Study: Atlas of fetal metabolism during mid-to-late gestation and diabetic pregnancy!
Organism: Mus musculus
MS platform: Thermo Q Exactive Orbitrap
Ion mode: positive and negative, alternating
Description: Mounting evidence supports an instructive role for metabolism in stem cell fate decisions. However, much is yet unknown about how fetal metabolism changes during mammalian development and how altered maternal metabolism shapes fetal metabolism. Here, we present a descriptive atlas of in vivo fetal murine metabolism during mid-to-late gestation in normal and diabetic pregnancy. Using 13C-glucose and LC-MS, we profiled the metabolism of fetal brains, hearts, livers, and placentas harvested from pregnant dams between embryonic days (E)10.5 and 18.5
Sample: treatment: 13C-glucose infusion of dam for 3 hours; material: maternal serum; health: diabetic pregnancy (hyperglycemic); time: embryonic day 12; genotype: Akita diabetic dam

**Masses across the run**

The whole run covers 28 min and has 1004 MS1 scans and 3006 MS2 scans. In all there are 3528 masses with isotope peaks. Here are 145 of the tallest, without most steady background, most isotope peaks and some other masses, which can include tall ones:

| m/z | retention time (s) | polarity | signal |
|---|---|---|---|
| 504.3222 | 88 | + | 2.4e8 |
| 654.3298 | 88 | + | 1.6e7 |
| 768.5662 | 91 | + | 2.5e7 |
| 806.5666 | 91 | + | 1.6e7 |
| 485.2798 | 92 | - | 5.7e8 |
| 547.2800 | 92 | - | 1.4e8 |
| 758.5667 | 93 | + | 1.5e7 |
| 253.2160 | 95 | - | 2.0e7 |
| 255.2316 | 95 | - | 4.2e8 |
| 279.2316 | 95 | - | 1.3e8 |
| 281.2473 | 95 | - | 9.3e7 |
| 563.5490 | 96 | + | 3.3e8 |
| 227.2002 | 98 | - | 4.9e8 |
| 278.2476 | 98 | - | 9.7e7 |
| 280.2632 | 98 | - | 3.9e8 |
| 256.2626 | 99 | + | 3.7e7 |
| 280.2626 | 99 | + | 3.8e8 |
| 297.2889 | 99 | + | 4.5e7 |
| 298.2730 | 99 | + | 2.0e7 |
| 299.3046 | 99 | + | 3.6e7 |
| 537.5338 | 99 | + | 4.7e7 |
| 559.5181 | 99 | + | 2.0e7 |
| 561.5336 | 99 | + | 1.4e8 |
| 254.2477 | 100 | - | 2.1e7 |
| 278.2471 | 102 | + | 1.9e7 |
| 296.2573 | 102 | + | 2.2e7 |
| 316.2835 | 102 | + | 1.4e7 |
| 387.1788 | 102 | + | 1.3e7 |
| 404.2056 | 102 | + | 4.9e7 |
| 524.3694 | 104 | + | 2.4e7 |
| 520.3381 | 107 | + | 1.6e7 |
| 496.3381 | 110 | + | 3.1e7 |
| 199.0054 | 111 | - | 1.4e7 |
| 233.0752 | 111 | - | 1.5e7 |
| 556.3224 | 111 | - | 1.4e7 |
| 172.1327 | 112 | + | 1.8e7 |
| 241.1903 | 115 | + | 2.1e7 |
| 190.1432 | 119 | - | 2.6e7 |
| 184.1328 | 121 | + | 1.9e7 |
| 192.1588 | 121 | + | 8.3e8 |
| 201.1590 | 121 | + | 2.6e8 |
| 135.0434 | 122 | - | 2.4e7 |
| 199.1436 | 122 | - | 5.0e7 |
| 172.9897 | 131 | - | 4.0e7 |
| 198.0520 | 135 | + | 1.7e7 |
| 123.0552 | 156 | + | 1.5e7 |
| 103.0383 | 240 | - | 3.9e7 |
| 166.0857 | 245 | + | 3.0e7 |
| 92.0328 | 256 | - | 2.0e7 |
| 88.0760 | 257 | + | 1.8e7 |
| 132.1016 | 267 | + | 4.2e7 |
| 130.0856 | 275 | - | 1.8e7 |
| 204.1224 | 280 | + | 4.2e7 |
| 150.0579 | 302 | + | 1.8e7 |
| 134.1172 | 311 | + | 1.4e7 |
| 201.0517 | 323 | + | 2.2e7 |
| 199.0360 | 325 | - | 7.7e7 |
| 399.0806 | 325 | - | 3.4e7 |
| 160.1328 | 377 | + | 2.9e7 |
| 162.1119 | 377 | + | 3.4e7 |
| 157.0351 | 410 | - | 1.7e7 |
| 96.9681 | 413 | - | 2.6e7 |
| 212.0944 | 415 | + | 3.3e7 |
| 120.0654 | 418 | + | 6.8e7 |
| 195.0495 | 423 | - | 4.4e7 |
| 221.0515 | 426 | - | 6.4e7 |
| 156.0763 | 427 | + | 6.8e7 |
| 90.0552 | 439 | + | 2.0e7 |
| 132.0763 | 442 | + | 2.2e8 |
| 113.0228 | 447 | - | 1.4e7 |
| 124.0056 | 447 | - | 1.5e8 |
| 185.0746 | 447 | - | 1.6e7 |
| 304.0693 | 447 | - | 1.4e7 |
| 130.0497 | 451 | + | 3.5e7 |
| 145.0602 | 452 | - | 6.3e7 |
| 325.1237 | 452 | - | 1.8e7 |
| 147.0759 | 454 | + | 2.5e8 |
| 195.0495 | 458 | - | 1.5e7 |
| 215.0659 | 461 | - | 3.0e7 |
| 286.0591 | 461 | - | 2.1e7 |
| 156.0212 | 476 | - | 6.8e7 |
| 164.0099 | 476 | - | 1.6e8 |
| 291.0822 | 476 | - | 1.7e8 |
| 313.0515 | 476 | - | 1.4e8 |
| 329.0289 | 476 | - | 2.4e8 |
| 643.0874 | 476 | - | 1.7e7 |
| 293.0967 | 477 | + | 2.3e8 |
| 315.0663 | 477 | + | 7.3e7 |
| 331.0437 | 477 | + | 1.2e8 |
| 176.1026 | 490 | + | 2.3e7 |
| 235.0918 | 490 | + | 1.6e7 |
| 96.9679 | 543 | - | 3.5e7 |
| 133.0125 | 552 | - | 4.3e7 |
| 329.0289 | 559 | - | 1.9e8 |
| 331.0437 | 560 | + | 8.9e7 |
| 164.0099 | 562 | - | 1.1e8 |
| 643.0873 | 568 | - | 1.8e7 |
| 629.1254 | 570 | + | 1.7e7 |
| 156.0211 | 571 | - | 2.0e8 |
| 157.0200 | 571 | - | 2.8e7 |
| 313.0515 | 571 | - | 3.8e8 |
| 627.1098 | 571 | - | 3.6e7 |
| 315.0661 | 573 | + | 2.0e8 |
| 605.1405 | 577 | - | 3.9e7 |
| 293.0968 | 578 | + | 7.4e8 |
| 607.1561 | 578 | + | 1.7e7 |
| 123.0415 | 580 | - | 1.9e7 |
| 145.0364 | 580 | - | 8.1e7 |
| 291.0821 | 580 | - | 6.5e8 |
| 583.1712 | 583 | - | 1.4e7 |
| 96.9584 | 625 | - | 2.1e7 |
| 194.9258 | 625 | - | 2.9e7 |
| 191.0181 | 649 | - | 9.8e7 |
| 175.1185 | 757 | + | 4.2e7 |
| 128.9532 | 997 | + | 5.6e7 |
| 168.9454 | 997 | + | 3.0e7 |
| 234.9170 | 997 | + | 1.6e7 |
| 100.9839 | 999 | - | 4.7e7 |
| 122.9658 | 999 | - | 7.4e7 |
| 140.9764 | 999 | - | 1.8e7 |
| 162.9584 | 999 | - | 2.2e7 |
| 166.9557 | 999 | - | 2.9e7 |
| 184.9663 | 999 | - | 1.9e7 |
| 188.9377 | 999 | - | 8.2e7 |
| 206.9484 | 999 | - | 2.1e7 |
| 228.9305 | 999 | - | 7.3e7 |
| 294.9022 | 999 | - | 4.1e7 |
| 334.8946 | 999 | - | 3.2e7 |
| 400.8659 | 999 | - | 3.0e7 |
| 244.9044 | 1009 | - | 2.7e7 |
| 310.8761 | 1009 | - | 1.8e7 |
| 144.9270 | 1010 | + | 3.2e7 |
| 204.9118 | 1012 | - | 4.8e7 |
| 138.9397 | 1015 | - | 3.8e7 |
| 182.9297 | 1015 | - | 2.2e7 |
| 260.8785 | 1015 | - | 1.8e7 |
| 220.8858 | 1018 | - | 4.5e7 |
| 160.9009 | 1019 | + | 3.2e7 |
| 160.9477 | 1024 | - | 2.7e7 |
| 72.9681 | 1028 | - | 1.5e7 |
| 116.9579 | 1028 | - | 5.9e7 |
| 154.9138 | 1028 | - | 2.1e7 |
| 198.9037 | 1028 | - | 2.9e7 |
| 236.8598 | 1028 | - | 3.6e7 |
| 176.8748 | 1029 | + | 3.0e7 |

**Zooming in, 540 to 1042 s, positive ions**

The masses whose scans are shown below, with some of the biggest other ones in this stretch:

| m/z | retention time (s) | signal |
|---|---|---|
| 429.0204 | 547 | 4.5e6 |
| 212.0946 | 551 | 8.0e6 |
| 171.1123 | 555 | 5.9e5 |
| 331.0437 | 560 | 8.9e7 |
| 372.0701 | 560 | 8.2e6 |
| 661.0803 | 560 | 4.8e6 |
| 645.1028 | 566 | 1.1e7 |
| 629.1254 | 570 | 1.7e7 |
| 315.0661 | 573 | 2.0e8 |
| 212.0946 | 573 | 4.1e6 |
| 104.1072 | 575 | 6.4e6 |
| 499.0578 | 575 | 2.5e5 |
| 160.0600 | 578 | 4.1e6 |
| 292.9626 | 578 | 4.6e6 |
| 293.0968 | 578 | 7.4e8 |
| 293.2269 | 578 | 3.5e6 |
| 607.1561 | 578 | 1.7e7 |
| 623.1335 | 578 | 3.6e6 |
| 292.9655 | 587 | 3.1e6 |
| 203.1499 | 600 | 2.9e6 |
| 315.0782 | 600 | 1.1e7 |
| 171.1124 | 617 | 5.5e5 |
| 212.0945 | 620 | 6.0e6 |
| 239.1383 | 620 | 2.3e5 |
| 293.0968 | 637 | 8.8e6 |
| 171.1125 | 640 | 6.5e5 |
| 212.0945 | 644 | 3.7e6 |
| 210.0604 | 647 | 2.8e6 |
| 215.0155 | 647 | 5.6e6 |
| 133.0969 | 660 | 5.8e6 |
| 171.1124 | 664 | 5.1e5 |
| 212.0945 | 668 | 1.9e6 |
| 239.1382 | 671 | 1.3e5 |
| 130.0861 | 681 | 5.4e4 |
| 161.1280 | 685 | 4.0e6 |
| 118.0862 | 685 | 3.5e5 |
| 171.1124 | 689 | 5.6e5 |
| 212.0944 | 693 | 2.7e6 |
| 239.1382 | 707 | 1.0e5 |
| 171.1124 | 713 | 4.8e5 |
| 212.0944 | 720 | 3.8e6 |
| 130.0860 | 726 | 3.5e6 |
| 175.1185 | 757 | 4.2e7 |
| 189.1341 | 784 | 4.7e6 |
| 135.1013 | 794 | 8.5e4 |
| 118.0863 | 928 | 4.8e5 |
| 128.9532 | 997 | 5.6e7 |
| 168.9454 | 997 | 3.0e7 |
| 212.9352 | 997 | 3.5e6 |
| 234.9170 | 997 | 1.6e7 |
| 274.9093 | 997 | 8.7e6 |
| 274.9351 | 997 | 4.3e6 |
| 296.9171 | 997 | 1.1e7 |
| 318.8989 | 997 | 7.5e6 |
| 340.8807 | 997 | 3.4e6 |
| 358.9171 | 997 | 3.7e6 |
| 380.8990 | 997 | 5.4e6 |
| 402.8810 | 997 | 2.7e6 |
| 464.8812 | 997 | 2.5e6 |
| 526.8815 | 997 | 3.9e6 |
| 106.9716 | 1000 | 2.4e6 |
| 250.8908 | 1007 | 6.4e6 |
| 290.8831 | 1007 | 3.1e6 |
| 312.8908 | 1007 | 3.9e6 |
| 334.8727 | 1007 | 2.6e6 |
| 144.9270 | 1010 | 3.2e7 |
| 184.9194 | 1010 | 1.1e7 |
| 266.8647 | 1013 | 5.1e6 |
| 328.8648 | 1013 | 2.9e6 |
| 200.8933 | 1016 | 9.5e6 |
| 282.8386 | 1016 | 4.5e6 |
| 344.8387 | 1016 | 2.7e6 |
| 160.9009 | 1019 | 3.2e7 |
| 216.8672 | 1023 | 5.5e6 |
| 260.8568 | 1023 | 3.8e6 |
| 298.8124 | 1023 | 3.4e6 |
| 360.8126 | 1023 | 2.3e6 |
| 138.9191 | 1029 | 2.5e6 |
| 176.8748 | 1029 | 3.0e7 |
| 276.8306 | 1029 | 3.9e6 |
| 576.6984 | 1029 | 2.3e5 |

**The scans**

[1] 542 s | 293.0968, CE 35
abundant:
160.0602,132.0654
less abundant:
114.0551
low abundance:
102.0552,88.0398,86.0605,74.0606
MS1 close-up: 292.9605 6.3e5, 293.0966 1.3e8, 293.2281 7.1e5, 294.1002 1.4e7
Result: C10H16N2O8, seen as [M+H]+. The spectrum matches EDTA, O=C(O)CN(CCN(CC(=O)O)CC(=O)O)CC(=O)O (MSI level 2). (Carboxylic acids and derivatives).
Peak assignments:
  74.0606 C3H8NO+
  86.0605 C4H8NO+
  88.0398 C3H6NO2+
  102.0552 C4H8NO2+
  114.0551 C5H8NO2+
  132.0654 C5H10NO3+
  160.0602 C6H10NO4+

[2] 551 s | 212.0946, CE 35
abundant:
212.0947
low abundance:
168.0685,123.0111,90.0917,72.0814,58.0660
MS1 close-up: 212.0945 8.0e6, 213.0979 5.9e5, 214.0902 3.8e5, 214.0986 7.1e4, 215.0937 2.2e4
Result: Ion formula C7H18NO4S+; adduct and structure open. Likely class: Organic sulfonic acids and derivatives.
Peak assignments:
  58.0660 C3H8N+
  72.0814 C4H10N+
  90.0917 C4H12NO+
  123.0111 C3H7O3S+
  168.0685 C5H14NO3S+
  212.0947 C7H18NO4S+ (precursor)

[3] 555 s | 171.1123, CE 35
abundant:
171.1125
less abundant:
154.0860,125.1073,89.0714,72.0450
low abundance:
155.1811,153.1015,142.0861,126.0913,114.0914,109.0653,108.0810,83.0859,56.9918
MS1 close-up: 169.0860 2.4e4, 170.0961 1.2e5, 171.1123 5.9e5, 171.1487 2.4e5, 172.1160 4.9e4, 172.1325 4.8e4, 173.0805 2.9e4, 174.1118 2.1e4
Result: Ion formula C8H15N2O2+; adduct and structure open.
Peak assignments:
  72.0450 C3H6NO+
  83.0859 C6H11+
  89.0714 C3H9N2O+
  108.0810 C7H10N+
  109.0653 C7H9O+
  114.0914 C6H12NO+
  125.1073 C7H13N2+
  126.0913 C7H12NO+
  142.0861 C7H12NO2+
  153.1015 C8H13N2O+
  154.0860 C8H12NO2+
  171.1125 C8H15N2O2+ (precursor)

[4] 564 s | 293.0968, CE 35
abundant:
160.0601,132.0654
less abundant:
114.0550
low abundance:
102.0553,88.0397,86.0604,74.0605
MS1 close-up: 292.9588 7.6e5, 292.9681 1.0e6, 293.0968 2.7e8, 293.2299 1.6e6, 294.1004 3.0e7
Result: EDTA, C10H16N2O8, [M+H]+, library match (level 2). SMILES OC(=O)CN(CCN(CC(=O)O)CC(=O)O)CC(=O)O. Belongs to Organic acids and derivatives / Carboxylic acids and derivatives.
Peak assignments:
  74.0605 C3H8NO+
  86.0604 C4H8NO+
  88.0397 C3H6NO2+
  102.0553 C4H8NO2+
  114.0550 C5H8NO2+
  132.0654 C5H10NO3+
  160.0601 C6H10NO4+

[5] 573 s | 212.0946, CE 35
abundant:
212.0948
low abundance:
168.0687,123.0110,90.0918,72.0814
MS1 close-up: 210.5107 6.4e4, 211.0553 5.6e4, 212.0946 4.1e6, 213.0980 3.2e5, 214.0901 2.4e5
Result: Ion formula C7H18NO4S+; adduct and structure open. Likely class: Organic sulfonic acids and derivatives.
Peak assignments:
  72.0814 C4H10N+
  90.0918 C4H12NO+
  123.0110 C3H7O3S+
  168.0687 C5H14NO3S+
  212.0948 C7H18NO4S+ (precursor)

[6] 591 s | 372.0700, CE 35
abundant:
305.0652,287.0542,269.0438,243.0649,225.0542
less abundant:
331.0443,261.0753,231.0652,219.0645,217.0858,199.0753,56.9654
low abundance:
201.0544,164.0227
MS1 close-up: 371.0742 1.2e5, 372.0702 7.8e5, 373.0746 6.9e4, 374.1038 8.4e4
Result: Reads as calcium adduct ion (CaC12H18N3O8+).

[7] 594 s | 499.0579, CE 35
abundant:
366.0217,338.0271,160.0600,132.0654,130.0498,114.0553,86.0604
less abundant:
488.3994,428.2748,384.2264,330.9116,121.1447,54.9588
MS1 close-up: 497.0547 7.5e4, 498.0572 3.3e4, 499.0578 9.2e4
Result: Fragments with one fitting formula: 132.0654 C5H10NO3+, 130.0498 C5H8NO3+, 114.0553 C5H8NO2+, 86.0604 C4H8NO+. No confident formula. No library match.

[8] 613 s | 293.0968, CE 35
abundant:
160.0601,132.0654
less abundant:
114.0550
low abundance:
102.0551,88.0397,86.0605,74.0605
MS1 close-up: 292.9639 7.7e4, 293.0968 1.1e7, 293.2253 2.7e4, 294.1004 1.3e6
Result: [M+H]+, C10H16N2O8, C(=O)(O)CN(CCN(CC(=O)O)CC(=O)O)CC(=O)O, EDTA [level 2]. Class: Carboxylic acids and derivatives.
Peak assignments:
  74.0605 C3H8NO+
  86.0605 C4H8NO+
  88.0397 C3H6NO2+
  102.0551 C4H8NO2+
  114.0550 C5H8NO2+
  132.0654 C5H10NO3+
  160.0601 C6H10NO4+

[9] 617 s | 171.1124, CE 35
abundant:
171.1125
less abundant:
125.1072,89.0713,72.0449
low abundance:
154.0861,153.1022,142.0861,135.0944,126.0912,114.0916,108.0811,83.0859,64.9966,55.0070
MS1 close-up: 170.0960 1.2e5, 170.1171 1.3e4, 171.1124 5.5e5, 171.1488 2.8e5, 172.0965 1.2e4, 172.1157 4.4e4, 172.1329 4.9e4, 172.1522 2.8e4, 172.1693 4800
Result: Ion formula C8H15N2O2+; adduct and structure open.
Structure candidates for C8H14N2O2 [M+H]+, most likely first:
  1,5-diazecane-2,6-dione, O=C1CCCCNC(=O)CCN1, p=0.10
  other, p=0.90
Peak assignments:
  72.0449 C3H6NO+
  83.0859 C6H11+
  89.0713 C3H9N2O+
  108.0811 C7H10N+
  114.0916 C6H12NO+
  125.1072 C7H13N2+
  126.0912 C7H12NO+
  142.0861 C7H12NO2+
  153.1022 C8H13N2O+
  154.0861 C8H12NO2+
  171.1125 C8H15N2O2+ (precursor)

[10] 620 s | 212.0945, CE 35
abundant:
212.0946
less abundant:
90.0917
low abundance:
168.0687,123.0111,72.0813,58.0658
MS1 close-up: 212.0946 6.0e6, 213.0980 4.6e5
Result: Ion formula C7H18NO4S+; adduct and structure open. Likely class: Organic sulfonic acids and derivatives.
Peak assignments:
  58.0658 C3H8N+
  72.0813 C4H10N+
  90.0917 C4H12NO+
  123.0111 C3H7O3S+
  168.0687 C5H14NO3S+
  212.0946 C7H18NO4S+ (precursor)

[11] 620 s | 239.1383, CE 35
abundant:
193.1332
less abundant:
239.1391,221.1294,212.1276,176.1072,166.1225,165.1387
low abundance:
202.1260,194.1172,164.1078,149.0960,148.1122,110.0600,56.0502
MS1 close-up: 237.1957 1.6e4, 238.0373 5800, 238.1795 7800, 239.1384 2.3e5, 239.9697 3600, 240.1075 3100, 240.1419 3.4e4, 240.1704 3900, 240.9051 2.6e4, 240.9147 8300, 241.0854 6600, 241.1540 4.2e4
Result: Ion formula C12H19N2O3+; adduct and structure open. Likely class: Carboxylic acids and derivatives.
Structure candidates for C12H18N2O3 [M+H]+, most likely first:
  O=C(O)C1C2CNCC(C2)C2CCCC(=O)N21, p=0.04
  2-amino-6-(2-formyl-5-methylpyrrol-1-yl)hexanoic acid, Cc1ccc(C=O)n1CCCCC(N)C(=O)O (in silico), p=0.04
  O=C(O)C1CC2(CN1)CC1(CCCC1)NC2=O, p=0.03
  other, p=0.89
Peak assignments:
  56.0502 C3H6N+
  148.1122 C10H14N+
  164.1078 C10H14NO+
  165.1387 C10H17N2+
  166.1225 C10H16NO+
  176.1072 C11H14NO+
  193.1332 C11H17N2O+
  194.1172 C11H16NO2+
  212.1276 C11H18NO3+
  221.1294 C12H17N2O2+
  239.1391 C12H19N2O3+ (precursor)

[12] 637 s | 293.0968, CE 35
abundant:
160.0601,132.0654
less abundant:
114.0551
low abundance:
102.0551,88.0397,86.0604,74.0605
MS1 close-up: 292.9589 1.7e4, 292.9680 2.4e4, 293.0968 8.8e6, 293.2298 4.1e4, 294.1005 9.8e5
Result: [M+H]+, C10H16N2O8, O=C(O)CN(CCN(CC(=O)O)CC(=O)O)CC(=O)O, EDTA [level 2]. Class: Organic acids and derivatives > Carboxylic acids and derivatives.
Peak assignments:
  74.0605 C3H8NO+
  86.0604 C4H8NO+
  88.0397 C3H6NO2+
  102.0551 C4H8NO2+
  114.0551 C5H8NO2+
  132.0654 C5H10NO3+
  160.0601 C6H10NO4+

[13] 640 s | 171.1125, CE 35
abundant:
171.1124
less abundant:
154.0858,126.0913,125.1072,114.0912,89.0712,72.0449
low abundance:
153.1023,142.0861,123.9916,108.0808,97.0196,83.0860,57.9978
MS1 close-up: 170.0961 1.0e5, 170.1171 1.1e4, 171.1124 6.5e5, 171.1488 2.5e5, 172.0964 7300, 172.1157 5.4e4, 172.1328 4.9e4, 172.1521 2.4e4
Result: Ion formula C8H15N2O2+; adduct and structure open.
Structure candidates for C8H14N2O2 [M+H]+, most likely first:
  1,5-diazecane-2,6-dione, O=C1CCCCNC(=O)CCN1, p=0.10
  other, p=0.90
Peak assignments:
  72.0449 C3H6NO+
  83.0860 C6H11+
  89.0712 C3H9N2O+
  108.0808 C7H10N+
  114.0912 C6H12NO+
  125.1072 C7H13N2+
  126.0913 C7H12NO+
  142.0861 C7H12NO2+
  153.1023 C8H13N2O+
  154.0858 C8H12NO2+
  171.1124 C8H15N2O2+ (precursor)

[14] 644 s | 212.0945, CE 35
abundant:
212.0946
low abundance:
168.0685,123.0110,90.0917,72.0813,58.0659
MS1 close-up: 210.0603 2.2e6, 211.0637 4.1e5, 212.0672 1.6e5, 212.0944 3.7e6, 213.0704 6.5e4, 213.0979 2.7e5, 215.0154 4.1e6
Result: Ion formula C7H18NO4S+; adduct and structure open. Likely class: Organic sulfonic acids and derivatives.
Peak assignments:
  58.0659 C3H8N+
  72.0813 C4H10N+
  90.0917 C4H12NO+
  123.0110 C3H7O3S+
  168.0685 C5H14NO3S+
  212.0946 C7H18NO4S+ (precursor)

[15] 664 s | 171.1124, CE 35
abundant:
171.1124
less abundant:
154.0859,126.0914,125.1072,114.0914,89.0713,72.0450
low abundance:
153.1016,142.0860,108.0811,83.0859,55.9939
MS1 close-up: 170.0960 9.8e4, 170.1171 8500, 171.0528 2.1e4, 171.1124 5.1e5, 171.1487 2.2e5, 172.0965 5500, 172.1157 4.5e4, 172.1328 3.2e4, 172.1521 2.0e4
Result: Ion formula C8H15N2O2+; adduct and structure open.
Peak assignments:
  72.0450 C3H6NO+
  83.0859 C6H11+
  89.0713 C3H9N2O+
  108.0811 C7H10N+
  114.0914 C6H12NO+
  125.1072 C7H13N2+
  126.0914 C7H12NO+
  142.0860 C7H12NO2+
  153.1016 C8H13N2O+
  154.0859 C8H12NO2+
  171.1124 C8H15N2O2+ (precursor)

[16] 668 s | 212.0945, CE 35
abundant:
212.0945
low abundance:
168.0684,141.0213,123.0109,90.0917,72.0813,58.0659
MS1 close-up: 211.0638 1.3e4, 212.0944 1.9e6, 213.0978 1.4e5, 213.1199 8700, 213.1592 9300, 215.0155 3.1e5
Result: Ion formula C7H18NO4S+; adduct and structure open. Likely class: Organic sulfonic acids and derivatives.
Peak assignments:
  58.0659 C3H8N+
  72.0813 C4H10N+
  90.0917 C4H12NO+
  123.0109 C3H7O3S+
  141.0213 C3H9O4S+
  168.0684 C5H14NO3S+
  212.0945 C7H18NO4S+ (precursor)

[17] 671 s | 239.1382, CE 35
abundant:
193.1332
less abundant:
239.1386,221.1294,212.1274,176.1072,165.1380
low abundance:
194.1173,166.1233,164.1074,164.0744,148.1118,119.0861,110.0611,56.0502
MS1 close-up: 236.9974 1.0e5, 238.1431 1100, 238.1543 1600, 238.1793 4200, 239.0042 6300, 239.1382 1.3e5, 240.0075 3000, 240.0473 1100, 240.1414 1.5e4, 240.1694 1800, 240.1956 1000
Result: Ion formula C12H19N2O3+; adduct and structure open. Likely class: Carboxylic acids and derivatives.
Structure candidates for C12H18N2O3 [M+H]+, most likely first:
  O=C(O)C1C2CNCC(C2)C2CCCC(=O)N21, p=0.04
  2-amino-6-(2-formyl-5-methylpyrrol-1-yl)hexanoic acid, Cc1ccc(C=O)n1CCCCC(N)C(=O)O (in silico), p=0.04
  O=C(O)C1CC2(CN1)CC1(CCCC1)NC2=O, p=0.03
  other, p=0.89
Peak assignments:
  56.0502 C3H6N+
  148.1118 C10H14N+
  164.1074 C10H14NO+
  165.1380 C10H17N2+
  166.1233 C10H16NO+
  176.1072 C11H14NO+
  193.1332 C11H17N2O+
  194.1173 C11H16NO2+
  212.1274 C11H18NO3+
  221.1294 C12H17N2O2+
  239.1386 C12H19N2O3+ (precursor)

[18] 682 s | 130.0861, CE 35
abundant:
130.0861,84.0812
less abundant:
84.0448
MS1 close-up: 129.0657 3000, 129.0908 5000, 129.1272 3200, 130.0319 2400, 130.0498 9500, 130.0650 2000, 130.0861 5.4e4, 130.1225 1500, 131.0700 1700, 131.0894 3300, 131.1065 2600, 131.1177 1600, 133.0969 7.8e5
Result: Likely formula C6H11NO2 ([M+H]+, ion C6H12NO2+). Likely class: Carboxylic acids and derivatives.
Structure candidates for C6H11NO2 [M+H]+, most likely first:
  Pipecolic acid, O=C(O)C1CCCCN1, p=0.07
  cycloleucine, NC1(C(=O)O)CCCC1, p=0.03
  other, p=0.90
Peak assignments:
  84.0448 C4H6NO+
  84.0812 C5H10N+
  130.0861 C6H12NO2+ (precursor)

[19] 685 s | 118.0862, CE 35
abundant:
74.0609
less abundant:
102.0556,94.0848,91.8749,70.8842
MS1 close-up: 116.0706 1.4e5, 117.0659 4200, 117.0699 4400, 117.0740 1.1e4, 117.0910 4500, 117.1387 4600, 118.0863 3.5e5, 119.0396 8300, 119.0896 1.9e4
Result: Ion formula C5H12NO2+; adduct and structure open.
Peak assignments:
  74.0609 C3H8NO+
  102.0556 C4H8NO2+

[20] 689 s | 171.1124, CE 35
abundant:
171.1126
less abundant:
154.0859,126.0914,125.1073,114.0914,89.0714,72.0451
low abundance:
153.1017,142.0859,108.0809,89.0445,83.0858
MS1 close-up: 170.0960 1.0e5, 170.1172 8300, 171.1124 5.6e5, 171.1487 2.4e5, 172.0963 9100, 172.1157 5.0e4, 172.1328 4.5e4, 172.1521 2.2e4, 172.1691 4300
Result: Ion formula C8H15N2O2+; adduct and structure open.
Structure candidates for C8H14N2O2 [M+H]+, most likely first:
  1,5-diazecane-2,6-dione, O=C1CCCCNC(=O)CCN1, p=0.10
  other, p=0.90
Peak assignments:
  72.0451 C3H6NO+
  83.0858 C6H11+
  89.0714 C3H9N2O+
  108.0809 C7H10N+
  114.0914 C6H12NO+
  125.1073 C7H13N2+
  126.0914 C7H12NO+
  142.0859 C7H12NO2+
  153.1017 C8H13N2O+
  154.0859 C8H12NO2+
  171.1126 C8H15N2O2+ (precursor)

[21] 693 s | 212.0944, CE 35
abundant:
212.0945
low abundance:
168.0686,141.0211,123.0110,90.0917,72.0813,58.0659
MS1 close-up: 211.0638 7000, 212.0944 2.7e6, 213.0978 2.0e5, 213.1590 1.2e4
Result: Ion formula C7H18NO4S+; adduct and structure open. Likely class: Organic sulfonic acids and derivatives.
Peak assignments:
  58.0659 C3H8N+
  72.0813 C4H10N+
  90.0917 C4H12NO+
  123.0110 C3H7O3S+
  141.0211 C3H9O4S+
  168.0686 C5H14NO3S+
  212.0945 C7H18NO4S+ (precursor)

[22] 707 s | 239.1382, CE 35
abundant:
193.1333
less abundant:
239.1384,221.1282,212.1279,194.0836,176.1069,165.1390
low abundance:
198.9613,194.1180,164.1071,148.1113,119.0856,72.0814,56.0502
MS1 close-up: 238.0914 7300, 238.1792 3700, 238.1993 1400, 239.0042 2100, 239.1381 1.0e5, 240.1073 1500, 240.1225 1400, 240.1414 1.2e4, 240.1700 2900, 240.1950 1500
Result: Ion formula C12H19N2O3+; adduct and structure open. Likely class: Carboxylic acids and derivatives.
Structure candidates for C12H18N2O3 [M+H]+, most likely first:
  O=C(O)C1C2CNCC(C2)C2CCCC(=O)N21, p=0.04
  2-amino-6-(2-formyl-5-methylpyrrol-1-yl)hexanoic acid, Cc1ccc(C=O)n1CCCCC(N)C(=O)O (in silico), p=0.04
  O=C(O)C1CC2(CN1)CC1(CCCC1)NC2=O, p=0.03
  other, p=0.89
Peak assignments:
  56.0502 C3H6N+
  148.1113 C10H14N+
  164.1071 C10H14NO+
  165.1390 C10H17N2+
  176.1069 C11H14NO+
  193.1333 C11H17N2O+
  194.1180 C11H16NO2+
  212.1279 C11H18NO3+
  221.1282 C12H17N2O2+
  239.1384 C12H19N2O3+ (precursor)

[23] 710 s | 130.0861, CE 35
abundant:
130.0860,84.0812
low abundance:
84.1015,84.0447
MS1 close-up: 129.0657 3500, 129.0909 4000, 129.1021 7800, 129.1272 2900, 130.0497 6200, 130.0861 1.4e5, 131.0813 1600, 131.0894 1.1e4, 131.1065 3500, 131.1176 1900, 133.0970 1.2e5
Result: Likely formula C6H11NO2 ([M+H]+, ion C6H12NO2+). Likely class: Carboxylic acids and derivatives.
Structure candidates for C6H11NO2 [M+H]+, most likely first:
  Pipecolic acid, O=C(O)C1CCCCN1, p=0.43
  N-Methyl-L-proline, CN1CCCC1C(=O)O, p=0.04
  other, p=0.53
Peak assignments:
  84.0447 C4H6NO+
  84.0812 C5H10N+
  130.0860 C6H12NO2+ (precursor)

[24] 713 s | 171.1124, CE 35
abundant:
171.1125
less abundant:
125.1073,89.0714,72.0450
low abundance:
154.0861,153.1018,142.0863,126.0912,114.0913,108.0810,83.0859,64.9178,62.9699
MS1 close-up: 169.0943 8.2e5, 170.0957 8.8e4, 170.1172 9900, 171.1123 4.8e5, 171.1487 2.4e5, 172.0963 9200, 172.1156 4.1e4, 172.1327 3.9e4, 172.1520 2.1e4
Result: Ion formula C8H15N2O2+; adduct and structure open.
Structure candidates for C8H14N2O2 [M+H]+, most likely first:
  1,5-diazecane-2,6-dione, O=C1CCCCNC(=O)CCN1, p=0.10
  other, p=0.90
Peak assignments:
  72.0450 C3H6NO+
  83.0859 C6H11+
  89.0714 C3H9N2O+
  108.0810 C7H10N+
  114.0913 C6H12NO+
  125.1073 C7H13N2+
  126.0912 C7H12NO+
  142.0863 C7H12NO2+
  153.1018 C8H13N2O+
  154.0861 C8H12NO2+
  171.1125 C8H15N2O2+ (precursor)

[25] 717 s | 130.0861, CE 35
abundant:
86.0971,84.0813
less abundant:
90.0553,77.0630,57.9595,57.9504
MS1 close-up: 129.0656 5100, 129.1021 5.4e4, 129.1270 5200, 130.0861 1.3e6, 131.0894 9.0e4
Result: Ion formula C6H12NO2+; adduct and structure open.
Peak assignments:
  84.0813 C5H10N+
  86.0971 C5H12N+
  90.0553 C3H8NO2+

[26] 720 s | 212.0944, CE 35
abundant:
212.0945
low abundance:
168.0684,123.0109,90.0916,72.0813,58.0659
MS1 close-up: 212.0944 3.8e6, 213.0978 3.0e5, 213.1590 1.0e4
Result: Ion formula C7H18NO4S+; adduct and structure open. Likely class: Organic sulfonic acids and derivatives.
Peak assignments:
  58.0659 C3H8N+
  72.0813 C4H10N+
  90.0916 C4H12NO+
  123.0109 C3H7O3S+
  168.0684 C5H14NO3S+
  212.0945 C7H18NO4S+ (precursor)

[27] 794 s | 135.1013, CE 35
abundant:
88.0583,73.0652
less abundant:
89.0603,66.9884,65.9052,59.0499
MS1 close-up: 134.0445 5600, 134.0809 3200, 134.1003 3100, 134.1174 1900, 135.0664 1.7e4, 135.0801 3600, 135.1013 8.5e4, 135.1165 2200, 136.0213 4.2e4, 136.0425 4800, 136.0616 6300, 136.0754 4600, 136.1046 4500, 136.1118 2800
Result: Likely formula C6H14O3 ([M+H]+, ion C6H15O3+).

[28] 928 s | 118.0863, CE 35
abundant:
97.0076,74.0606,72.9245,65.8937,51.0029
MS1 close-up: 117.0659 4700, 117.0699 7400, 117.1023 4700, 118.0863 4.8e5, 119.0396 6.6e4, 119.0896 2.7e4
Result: Ion formula C5H12NO2+; adduct and structure open. Much of the strong signal is not assigned to this ion.

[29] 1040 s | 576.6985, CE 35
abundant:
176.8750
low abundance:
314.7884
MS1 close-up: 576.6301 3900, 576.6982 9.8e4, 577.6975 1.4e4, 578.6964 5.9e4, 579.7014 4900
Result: Likely inorganic or metal-containing ion.

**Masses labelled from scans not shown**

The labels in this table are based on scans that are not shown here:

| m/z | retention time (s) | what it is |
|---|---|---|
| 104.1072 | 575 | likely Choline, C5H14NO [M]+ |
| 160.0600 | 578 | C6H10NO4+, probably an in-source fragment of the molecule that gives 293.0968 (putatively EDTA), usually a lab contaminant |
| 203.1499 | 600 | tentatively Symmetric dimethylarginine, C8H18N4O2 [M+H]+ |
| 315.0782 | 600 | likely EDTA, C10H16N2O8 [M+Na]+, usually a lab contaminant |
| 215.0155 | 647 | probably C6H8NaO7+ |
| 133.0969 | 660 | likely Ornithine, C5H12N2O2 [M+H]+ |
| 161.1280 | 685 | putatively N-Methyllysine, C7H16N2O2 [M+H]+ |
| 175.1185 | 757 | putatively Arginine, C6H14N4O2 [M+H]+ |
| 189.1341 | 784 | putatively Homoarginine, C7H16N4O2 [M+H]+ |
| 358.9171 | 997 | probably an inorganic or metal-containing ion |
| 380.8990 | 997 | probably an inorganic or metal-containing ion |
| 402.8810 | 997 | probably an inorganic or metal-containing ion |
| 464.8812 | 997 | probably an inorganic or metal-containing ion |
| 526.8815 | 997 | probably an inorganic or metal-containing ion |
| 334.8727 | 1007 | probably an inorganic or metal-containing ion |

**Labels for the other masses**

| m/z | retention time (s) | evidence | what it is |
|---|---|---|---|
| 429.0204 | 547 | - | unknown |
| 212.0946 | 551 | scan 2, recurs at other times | C7H18NO4S+ (perhaps background, or a peak's tail) |
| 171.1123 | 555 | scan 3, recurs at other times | C8H15N2O2+ (perhaps background, or a peak's tail) |
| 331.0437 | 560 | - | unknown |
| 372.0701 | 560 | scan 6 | probably a calcium adduct ion |
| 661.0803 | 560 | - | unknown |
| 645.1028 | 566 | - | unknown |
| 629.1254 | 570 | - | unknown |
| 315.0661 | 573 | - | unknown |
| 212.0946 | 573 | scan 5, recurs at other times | C7H18NO4S+ (perhaps background, or a peak's tail) |
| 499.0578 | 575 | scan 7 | unknown |
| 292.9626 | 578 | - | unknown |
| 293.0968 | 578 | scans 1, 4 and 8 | putatively EDTA, C10H16N2O8 [M+H]+, usually a lab contaminant |
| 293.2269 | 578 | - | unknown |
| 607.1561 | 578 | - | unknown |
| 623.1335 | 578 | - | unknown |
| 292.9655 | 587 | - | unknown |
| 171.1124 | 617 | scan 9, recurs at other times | C8H15N2O2+ (perhaps background, or a peak's tail) |
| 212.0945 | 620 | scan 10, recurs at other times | C7H18NO4S+ (perhaps background, or a peak's tail) |
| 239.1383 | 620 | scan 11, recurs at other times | C12H19N2O3+ (perhaps background, or a peak's tail) |
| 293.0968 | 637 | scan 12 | putatively EDTA, C10H16N2O8 [M+H]+, usually a lab contaminant |
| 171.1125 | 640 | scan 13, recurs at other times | C8H15N2O2+ (perhaps background, or a peak's tail) |
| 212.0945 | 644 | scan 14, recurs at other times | C7H18NO4S+ (perhaps background, or a peak's tail) |
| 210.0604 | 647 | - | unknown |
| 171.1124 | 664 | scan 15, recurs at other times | C8H15N2O2+ (perhaps background, or a peak's tail) |
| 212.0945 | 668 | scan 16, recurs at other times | C7H18NO4S+ (perhaps background, or a peak's tail) |
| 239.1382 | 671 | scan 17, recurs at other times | C12H19N2O3+ (perhaps background, or a peak's tail) |
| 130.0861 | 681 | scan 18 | probably C6H11NO2 [M+H]+ |
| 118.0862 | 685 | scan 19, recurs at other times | C5H12NO2+ (perhaps background, or a peak's tail) |
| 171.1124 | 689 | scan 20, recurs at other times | C8H15N2O2+ (perhaps background, or a peak's tail) |
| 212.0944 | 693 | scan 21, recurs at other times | C7H18NO4S+ (perhaps background, or a peak's tail) |
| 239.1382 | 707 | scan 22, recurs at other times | C12H19N2O3+ (perhaps background, or a peak's tail) |
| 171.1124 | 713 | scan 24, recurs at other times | C8H15N2O2+ (perhaps background, or a peak's tail) |
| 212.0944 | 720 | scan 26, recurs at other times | C7H18NO4S+ (perhaps background, or a peak's tail) |
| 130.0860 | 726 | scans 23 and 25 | probably C6H11NO2 [M+H]+ |
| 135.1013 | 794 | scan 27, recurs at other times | probably C6H14O3 [M+H]+ (perhaps background, or a peak's tail) |
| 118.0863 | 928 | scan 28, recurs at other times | probably C5H12NO2+ (the spectrum may be mixed) (perhaps background, or a peak's tail) |
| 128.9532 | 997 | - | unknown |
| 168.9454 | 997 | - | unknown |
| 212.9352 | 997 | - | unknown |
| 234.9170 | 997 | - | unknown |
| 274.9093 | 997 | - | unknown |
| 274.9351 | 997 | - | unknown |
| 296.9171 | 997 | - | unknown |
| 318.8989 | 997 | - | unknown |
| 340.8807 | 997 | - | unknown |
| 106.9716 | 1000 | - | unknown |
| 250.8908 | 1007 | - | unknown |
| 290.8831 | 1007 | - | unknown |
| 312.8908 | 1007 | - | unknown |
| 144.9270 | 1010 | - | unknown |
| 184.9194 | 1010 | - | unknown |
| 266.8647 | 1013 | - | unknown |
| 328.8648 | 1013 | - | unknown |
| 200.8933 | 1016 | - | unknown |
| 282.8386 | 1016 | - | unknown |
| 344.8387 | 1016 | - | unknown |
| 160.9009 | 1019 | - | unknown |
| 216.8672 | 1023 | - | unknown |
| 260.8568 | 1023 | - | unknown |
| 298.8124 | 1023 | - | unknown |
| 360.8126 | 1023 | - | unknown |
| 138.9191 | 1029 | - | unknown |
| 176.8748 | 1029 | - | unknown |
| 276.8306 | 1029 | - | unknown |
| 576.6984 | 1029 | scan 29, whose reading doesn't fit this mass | unknown |

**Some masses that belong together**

- At 578 s, 2 masses probably come from one molecule, putatively EDTA (C10H16N2O8), usually a lab contaminant: 293.0968 [M+H]+ and 160.0600 fragment.